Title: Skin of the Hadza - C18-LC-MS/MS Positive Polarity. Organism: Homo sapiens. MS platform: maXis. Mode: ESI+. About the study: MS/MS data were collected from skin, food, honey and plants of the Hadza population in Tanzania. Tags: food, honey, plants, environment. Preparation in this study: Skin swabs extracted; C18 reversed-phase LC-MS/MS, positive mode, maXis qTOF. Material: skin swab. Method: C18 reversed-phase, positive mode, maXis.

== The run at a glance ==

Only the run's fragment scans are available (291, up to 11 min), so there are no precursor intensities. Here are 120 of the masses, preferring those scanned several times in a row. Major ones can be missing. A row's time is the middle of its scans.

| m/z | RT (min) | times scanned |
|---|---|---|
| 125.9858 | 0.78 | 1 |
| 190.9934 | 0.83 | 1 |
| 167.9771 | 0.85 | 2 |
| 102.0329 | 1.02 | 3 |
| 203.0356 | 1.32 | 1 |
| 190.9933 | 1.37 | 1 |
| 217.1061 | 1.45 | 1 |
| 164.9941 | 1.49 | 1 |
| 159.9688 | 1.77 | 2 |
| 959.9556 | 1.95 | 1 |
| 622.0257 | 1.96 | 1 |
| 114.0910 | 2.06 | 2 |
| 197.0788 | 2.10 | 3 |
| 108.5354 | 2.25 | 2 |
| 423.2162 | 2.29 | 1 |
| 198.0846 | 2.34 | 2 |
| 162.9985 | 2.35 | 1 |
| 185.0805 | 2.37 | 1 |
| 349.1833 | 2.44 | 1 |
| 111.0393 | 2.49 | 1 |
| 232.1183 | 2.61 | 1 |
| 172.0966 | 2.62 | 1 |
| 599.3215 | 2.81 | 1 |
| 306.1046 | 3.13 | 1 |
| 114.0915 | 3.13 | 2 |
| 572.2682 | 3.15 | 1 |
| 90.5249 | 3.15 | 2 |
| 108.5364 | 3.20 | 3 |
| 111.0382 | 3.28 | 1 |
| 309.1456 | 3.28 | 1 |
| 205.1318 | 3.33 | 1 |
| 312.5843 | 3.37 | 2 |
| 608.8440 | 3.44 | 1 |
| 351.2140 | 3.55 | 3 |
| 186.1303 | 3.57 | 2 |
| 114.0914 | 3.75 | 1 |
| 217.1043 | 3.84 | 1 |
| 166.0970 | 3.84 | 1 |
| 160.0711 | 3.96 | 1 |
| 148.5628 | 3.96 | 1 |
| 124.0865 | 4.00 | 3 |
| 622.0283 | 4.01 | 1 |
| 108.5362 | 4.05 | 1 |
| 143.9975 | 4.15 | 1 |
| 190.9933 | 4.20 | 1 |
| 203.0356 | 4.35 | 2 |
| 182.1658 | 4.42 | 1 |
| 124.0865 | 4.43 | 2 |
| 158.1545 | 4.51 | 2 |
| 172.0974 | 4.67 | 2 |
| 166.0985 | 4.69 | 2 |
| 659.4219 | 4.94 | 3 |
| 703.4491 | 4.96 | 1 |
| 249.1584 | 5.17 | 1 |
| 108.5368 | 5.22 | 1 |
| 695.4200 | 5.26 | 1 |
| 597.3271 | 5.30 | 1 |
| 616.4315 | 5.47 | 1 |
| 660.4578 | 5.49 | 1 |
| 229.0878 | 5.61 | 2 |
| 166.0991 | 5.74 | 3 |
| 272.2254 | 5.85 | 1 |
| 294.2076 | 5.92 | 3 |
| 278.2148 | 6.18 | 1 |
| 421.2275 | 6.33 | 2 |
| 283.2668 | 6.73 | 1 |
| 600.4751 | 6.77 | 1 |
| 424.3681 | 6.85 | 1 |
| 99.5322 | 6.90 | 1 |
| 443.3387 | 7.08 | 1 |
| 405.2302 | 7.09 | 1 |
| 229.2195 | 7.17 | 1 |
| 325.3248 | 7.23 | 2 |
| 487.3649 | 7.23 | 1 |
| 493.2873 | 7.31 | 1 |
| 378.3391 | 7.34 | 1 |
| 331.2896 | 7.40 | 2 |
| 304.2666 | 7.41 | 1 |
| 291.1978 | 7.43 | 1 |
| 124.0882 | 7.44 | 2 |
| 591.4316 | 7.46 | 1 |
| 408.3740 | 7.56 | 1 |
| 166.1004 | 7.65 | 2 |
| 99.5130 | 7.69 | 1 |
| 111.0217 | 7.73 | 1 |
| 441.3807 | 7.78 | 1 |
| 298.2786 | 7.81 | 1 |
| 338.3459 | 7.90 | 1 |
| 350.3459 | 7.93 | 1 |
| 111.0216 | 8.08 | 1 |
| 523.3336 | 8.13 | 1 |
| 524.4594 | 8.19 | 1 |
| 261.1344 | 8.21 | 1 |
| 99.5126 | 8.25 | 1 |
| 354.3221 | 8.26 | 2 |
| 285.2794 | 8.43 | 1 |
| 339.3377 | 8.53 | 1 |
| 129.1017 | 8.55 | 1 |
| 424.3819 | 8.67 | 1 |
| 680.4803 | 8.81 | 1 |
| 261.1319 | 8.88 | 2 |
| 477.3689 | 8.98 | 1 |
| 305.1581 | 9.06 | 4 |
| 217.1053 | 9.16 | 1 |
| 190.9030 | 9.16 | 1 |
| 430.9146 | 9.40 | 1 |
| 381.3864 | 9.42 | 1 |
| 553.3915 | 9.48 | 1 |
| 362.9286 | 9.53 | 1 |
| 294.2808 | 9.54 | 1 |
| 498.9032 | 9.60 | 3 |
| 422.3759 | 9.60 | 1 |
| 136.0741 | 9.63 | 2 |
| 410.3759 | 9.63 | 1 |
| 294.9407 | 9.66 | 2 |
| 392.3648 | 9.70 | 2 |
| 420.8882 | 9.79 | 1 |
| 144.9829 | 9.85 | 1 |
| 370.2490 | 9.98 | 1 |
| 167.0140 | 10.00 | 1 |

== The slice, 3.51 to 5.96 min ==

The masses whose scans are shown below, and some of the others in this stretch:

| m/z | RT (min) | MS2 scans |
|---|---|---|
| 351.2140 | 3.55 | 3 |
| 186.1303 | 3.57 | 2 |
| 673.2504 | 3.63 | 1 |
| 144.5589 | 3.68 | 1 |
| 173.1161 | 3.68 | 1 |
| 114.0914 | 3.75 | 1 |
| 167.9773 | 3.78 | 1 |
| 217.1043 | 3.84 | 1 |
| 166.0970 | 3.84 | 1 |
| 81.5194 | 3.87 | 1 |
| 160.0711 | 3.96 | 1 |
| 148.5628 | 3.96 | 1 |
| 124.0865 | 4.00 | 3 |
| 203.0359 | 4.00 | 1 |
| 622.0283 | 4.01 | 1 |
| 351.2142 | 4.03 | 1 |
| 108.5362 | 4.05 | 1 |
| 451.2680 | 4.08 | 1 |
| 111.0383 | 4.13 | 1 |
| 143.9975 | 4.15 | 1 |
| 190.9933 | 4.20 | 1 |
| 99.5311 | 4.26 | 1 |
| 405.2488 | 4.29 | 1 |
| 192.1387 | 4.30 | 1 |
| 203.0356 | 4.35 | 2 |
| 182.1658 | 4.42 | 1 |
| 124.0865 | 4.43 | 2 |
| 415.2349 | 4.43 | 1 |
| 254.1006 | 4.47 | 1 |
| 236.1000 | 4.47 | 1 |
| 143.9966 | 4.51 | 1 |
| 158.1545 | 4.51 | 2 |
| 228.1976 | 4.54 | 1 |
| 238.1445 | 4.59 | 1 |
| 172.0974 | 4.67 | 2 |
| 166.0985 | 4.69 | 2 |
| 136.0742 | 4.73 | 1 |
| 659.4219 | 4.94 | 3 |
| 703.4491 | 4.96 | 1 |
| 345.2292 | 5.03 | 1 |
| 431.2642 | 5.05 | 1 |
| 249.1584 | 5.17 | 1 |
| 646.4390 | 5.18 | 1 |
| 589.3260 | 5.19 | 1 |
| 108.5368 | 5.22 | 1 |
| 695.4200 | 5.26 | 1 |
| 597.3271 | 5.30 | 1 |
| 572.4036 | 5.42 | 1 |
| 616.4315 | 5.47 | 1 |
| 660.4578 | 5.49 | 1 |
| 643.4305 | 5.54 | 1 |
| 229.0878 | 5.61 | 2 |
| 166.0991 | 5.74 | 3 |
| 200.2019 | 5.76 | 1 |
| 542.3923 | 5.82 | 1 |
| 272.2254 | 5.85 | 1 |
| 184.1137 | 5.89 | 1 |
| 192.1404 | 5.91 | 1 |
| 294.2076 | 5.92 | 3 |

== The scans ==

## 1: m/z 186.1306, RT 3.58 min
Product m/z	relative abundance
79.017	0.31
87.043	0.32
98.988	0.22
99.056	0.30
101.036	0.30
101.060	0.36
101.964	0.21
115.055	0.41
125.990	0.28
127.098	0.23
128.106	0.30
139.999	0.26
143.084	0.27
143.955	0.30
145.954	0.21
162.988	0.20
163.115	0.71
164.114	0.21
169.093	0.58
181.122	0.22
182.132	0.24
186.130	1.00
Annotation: Fragments with one fitting formula: 115.055 C9H7+.

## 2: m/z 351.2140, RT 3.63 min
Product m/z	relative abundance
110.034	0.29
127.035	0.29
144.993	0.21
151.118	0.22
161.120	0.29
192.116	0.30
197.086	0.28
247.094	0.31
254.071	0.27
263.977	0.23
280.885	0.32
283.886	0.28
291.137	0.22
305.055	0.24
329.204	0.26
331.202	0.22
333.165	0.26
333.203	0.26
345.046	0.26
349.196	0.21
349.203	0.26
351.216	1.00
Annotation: Losses from the precursor: H2O to 333.203. Fragments with one fitting formula: 110.034 C4H4N3O+.

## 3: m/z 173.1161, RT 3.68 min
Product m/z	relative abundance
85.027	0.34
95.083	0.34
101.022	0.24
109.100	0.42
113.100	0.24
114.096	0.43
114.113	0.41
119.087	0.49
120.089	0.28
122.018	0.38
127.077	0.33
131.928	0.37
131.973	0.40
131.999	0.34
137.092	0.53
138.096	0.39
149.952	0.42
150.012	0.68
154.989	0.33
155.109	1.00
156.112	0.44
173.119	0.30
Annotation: Ion formula C9H17O3+; adduct and structure open. This scan alone may not settle the call. Much of the strong signal is not assigned to this ion.

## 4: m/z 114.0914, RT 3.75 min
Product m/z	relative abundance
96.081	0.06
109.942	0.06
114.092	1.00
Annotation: C6H12NO+; most likely C6H11NO as [M+H]+. No structure assigned. This scan alone may not settle the call.
Structure candidates for C6H11NO [M+H]+, most likely first: Cyclohexanone oxime, ON=C1CCCCC1: 0.16 | 8-oxa-3-azabicyclo[3.2.1]octane, C1CC2CNCC1O2: 0.04 | not listed: 0.80
Peak assignments: 96.081: C6H10N+ loss of H2O | 114.092: precursor

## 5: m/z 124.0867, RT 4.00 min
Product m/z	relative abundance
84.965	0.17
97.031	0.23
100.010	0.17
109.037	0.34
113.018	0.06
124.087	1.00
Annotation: Ion formula probably C6H10N3+.

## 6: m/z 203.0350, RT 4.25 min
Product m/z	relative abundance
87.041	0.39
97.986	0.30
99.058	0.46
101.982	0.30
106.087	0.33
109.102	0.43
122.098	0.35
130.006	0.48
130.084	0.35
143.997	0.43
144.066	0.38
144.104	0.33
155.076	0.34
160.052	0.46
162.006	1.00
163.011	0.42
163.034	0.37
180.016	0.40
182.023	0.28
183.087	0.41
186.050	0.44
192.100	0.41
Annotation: Unknown.

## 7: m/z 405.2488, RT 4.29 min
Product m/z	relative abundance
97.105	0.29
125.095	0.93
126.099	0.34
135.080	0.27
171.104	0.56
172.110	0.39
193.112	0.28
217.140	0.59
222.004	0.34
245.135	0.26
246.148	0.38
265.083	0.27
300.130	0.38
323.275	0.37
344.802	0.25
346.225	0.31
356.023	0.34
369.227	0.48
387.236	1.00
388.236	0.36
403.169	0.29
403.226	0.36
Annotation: Ion formula C20H37O8+; adduct and structure open. This scan alone may not settle the call. Much of the strong signal is not assigned to this ion.

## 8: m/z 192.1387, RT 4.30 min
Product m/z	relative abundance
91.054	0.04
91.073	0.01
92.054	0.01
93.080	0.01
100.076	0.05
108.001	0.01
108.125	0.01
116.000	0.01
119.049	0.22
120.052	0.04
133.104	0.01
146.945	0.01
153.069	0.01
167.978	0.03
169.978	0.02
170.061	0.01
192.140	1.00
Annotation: C12H18NO+; most likely C12H17NO as [M+H]+. No structure assigned. Likely class: Benzene and substituted derivatives. This scan alone may not settle the call.
Structure candidates for C12H17NO [M+H]+, most likely first: DEET, CCN(CC)C(=O)c1cccc(C)c1: 0.28 | N,N-diethyl-2-methylbenzamide, CCN(CC)C(=O)c1ccccc1C: 0.06 | N,N-diethyl-4-methylbenzamide, CCN(CC)C(=O)c1ccc(C)cc1: 0.06 | not listed: 0.60
Peak assignments: 91.054: C7H7+ | 100.076: C5H10NO+ loss of C7H8 | 119.049: C8H7O+ loss of C4H11N | 192.140: precursor

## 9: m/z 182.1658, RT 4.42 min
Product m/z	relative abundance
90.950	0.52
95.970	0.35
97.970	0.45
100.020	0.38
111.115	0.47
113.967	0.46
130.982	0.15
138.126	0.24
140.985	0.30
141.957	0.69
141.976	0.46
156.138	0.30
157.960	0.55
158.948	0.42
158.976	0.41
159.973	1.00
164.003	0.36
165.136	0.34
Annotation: Ion formula probably C10H20N3+. This scan alone may not settle the call. Much of the strong signal is not assigned to this ion.

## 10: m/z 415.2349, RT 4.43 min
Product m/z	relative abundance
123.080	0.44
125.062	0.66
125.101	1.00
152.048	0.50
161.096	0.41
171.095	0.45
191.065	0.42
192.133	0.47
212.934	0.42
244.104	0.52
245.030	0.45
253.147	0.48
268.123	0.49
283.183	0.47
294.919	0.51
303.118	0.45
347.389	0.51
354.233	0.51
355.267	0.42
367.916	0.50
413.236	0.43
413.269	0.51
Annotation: Ion formula probably C21H35O8+. Another ion of the same compound would help confirm this. Much of the strong signal is not assigned to this ion.

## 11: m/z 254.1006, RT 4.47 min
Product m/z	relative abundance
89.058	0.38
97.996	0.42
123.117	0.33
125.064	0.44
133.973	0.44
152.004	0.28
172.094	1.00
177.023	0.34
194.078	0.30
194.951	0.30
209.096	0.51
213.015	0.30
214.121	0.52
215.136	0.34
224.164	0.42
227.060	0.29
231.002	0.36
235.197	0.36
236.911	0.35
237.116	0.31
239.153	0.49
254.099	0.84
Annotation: Losses from the precursor: C2H4O2 to 194.078. Fragments with one fitting formula: 123.117 C9H15+.

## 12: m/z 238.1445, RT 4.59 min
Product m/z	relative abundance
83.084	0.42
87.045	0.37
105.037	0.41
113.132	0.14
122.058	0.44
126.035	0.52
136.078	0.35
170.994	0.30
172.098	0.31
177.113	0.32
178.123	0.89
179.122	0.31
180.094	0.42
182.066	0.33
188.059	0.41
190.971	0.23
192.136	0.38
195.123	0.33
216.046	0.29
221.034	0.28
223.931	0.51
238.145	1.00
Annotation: C13H20NO3+; most likely C13H19NO3 as [M+H]+. No structure assigned. Much of the strong signal is not assigned to this ion.

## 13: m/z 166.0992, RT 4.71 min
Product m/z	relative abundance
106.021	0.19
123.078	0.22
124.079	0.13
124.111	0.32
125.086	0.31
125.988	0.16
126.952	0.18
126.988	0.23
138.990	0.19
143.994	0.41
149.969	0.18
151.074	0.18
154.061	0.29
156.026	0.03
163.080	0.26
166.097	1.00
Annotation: Ion formula probably C8H12N3O+. This scan alone may not settle the call. Much of the strong signal is not assigned to this ion.

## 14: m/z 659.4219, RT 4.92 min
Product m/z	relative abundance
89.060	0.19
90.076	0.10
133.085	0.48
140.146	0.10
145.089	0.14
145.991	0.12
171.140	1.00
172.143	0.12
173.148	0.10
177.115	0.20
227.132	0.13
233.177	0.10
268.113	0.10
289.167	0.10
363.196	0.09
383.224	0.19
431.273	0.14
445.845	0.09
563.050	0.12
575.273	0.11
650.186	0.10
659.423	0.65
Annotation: Fragments with one fitting formula: 171.140 C10H19O2+, 89.060 C4H9O2+.

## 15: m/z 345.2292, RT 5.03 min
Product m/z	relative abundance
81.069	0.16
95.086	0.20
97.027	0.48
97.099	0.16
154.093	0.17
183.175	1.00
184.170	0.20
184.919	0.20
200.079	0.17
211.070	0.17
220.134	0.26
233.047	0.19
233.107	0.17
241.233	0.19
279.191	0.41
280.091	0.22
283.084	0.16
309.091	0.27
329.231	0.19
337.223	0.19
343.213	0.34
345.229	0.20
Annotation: Ion formula probably C18H33O6+. Much of the strong signal is not assigned to this ion.

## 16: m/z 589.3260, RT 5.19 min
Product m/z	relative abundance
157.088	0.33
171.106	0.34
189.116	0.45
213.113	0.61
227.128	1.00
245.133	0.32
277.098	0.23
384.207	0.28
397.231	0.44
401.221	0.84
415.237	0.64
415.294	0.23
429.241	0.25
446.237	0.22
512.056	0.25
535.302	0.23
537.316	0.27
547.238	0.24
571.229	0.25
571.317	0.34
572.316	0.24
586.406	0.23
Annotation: Losses from the precursor: H2O to 571.317. Candidate ion formulas, none certain: C30H45N4O8+ 0.12.

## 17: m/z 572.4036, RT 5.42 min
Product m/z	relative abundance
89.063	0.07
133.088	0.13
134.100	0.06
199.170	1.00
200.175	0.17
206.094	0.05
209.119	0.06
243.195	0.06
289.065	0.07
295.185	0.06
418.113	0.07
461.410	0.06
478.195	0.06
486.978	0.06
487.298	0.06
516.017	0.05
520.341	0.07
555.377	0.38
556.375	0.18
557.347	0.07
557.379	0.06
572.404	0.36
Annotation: Ion formula probably C27H58NO11+. The call may need more than this one scan.
Peak assignments: 133.088: C6H13O3+ | 199.170: C12H23O2+ | 209.119: C12H17O3+ | 243.195: C14H27O3+ | 555.377: C27H55O11+ loss of NH3 | 556.375: C26H54NO11+ loss of CH4 | 572.404: precursor

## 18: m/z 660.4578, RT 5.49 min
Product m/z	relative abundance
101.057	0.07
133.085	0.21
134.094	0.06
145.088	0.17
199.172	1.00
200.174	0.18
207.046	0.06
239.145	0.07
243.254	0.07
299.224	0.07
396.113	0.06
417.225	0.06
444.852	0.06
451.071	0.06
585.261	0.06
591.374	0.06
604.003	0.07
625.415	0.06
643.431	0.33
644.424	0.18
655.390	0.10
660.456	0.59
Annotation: Losses from the precursor: NH3 to 643.431. Candidate ion formulas, none certain: C37H62N3O7+ 0.21.

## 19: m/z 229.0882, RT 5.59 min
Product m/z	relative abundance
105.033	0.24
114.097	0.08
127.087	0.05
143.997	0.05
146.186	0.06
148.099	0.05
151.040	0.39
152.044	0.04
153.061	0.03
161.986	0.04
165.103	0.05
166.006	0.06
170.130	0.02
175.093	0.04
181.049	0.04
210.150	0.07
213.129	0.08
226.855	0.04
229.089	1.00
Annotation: Losses from the precursor: C6H6 to 151.040. Candidate ion formulas, none certain: C14H13O3+ 0.14.

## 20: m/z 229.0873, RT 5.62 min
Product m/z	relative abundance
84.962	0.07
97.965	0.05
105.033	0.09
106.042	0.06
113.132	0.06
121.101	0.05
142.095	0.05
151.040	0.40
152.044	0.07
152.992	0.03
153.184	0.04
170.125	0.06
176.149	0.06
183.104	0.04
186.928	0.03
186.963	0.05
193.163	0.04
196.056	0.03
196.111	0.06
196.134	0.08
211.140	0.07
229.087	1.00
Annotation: C14H13O3+; most likely C14H12O3 as [M+H]+. No structure assigned.

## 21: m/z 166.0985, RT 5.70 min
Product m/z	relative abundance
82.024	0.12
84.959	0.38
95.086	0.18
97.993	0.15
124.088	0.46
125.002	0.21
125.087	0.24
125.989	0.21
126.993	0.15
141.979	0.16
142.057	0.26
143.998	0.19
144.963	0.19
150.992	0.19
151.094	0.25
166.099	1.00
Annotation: Ion formula C8H12N3O+; adduct and structure open. This scan alone may not settle the call. Much of the strong signal is not assigned to this ion.

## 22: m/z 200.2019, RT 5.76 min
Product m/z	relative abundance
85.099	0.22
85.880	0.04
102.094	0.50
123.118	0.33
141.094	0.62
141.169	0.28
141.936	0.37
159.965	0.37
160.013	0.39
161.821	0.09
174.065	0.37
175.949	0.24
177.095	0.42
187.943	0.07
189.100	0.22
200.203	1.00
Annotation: Ion formula probably C12H26NO+. Much of the strong signal is not assigned to this ion.

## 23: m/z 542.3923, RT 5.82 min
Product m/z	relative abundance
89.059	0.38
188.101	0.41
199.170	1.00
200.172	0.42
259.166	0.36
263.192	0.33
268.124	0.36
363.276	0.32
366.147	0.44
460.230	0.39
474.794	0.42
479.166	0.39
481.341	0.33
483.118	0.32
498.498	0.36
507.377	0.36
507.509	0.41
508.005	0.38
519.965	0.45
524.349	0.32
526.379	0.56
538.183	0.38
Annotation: Fragments with one fitting formula: 89.059 C4H9O2+.

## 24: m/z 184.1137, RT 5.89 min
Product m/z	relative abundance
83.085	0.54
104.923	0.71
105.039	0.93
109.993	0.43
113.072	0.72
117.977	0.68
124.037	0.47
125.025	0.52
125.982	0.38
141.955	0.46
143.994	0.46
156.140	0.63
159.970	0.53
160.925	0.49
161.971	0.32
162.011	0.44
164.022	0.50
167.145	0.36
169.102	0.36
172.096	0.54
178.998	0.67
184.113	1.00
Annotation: Fragments with one fitting formula: 169.102 C13H13+, 83.085 C6H11+.

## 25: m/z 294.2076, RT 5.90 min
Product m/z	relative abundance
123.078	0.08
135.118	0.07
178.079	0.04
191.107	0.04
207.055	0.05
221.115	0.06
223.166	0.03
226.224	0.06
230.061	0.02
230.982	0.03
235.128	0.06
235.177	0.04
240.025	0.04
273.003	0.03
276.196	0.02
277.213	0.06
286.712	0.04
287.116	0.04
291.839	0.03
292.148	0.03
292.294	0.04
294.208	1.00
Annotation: Ion formula probably C17H28NO3+. This scan alone may not settle the call.

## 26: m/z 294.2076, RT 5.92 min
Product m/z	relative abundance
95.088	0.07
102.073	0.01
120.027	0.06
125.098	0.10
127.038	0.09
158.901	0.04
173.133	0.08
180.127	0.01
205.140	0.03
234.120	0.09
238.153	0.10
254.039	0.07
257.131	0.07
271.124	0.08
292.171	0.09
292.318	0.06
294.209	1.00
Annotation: Ion formula probably C17H28NO3+.

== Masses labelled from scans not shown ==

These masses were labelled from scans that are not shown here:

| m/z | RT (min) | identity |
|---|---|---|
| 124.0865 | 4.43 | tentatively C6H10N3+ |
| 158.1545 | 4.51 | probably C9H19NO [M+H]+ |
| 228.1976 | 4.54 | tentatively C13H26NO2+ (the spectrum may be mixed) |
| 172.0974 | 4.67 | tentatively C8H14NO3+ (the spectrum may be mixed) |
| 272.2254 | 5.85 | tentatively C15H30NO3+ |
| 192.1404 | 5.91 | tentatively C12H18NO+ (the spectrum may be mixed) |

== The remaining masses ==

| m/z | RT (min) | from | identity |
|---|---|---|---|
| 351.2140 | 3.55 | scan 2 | not assigned |
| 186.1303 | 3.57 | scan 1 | not assigned |
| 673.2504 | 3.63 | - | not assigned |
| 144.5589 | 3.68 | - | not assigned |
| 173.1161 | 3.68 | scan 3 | probably C9H17O3+ (the spectrum may be mixed) |
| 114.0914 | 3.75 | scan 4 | probably C6H11NO [M+H]+ |
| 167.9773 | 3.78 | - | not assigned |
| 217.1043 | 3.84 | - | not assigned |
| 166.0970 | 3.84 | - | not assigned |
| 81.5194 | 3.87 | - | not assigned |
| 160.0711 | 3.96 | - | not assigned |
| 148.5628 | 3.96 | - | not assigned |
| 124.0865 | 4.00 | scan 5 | tentatively C6H10N3+ |
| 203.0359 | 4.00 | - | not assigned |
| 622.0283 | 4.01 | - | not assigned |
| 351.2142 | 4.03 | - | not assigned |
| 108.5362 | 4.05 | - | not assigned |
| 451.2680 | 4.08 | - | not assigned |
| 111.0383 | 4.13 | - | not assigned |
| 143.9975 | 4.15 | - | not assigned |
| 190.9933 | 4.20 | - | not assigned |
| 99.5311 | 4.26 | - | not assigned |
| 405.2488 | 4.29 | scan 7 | probably C20H37O8+ (the spectrum may be mixed) |
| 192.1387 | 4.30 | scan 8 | probably C12H17NO [M+H]+ |
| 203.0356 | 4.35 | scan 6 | not assigned |
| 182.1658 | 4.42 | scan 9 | tentatively C10H20N3+ (the spectrum may be mixed) |
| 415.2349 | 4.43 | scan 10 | tentatively C21H35O8+ (the spectrum may be mixed) |
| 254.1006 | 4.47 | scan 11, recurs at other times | not assigned (perhaps background, or a peak's tail) |
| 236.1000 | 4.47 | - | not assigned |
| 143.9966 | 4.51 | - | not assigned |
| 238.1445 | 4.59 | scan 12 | probably C13H19NO3 [M+H]+ (the spectrum may be mixed) |
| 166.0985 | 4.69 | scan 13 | tentatively C8H12N3O+ (the spectrum may be mixed) |
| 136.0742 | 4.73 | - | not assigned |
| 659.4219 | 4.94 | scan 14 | not assigned |
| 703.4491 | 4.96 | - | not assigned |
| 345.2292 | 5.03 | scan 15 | tentatively C18H33O6+ (the spectrum may be mixed) |
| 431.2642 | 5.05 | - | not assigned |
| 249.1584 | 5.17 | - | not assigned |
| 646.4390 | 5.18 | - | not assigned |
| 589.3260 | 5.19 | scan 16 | not assigned |
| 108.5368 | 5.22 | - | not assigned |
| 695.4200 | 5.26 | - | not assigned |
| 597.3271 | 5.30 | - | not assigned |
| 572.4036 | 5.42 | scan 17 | tentatively C27H58NO11+ |
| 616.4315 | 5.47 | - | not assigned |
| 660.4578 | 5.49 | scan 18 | not assigned |
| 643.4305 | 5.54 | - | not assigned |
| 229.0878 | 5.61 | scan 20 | probably C14H12O3 [M+H]+ |
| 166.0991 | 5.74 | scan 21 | probably C8H12N3O+ (the spectrum may be mixed) |
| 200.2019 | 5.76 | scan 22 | tentatively C12H26NO+ (the spectrum may be mixed) |
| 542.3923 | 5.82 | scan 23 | not assigned |
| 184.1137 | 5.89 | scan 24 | not assigned |
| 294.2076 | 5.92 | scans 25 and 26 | tentatively C17H28NO3+ |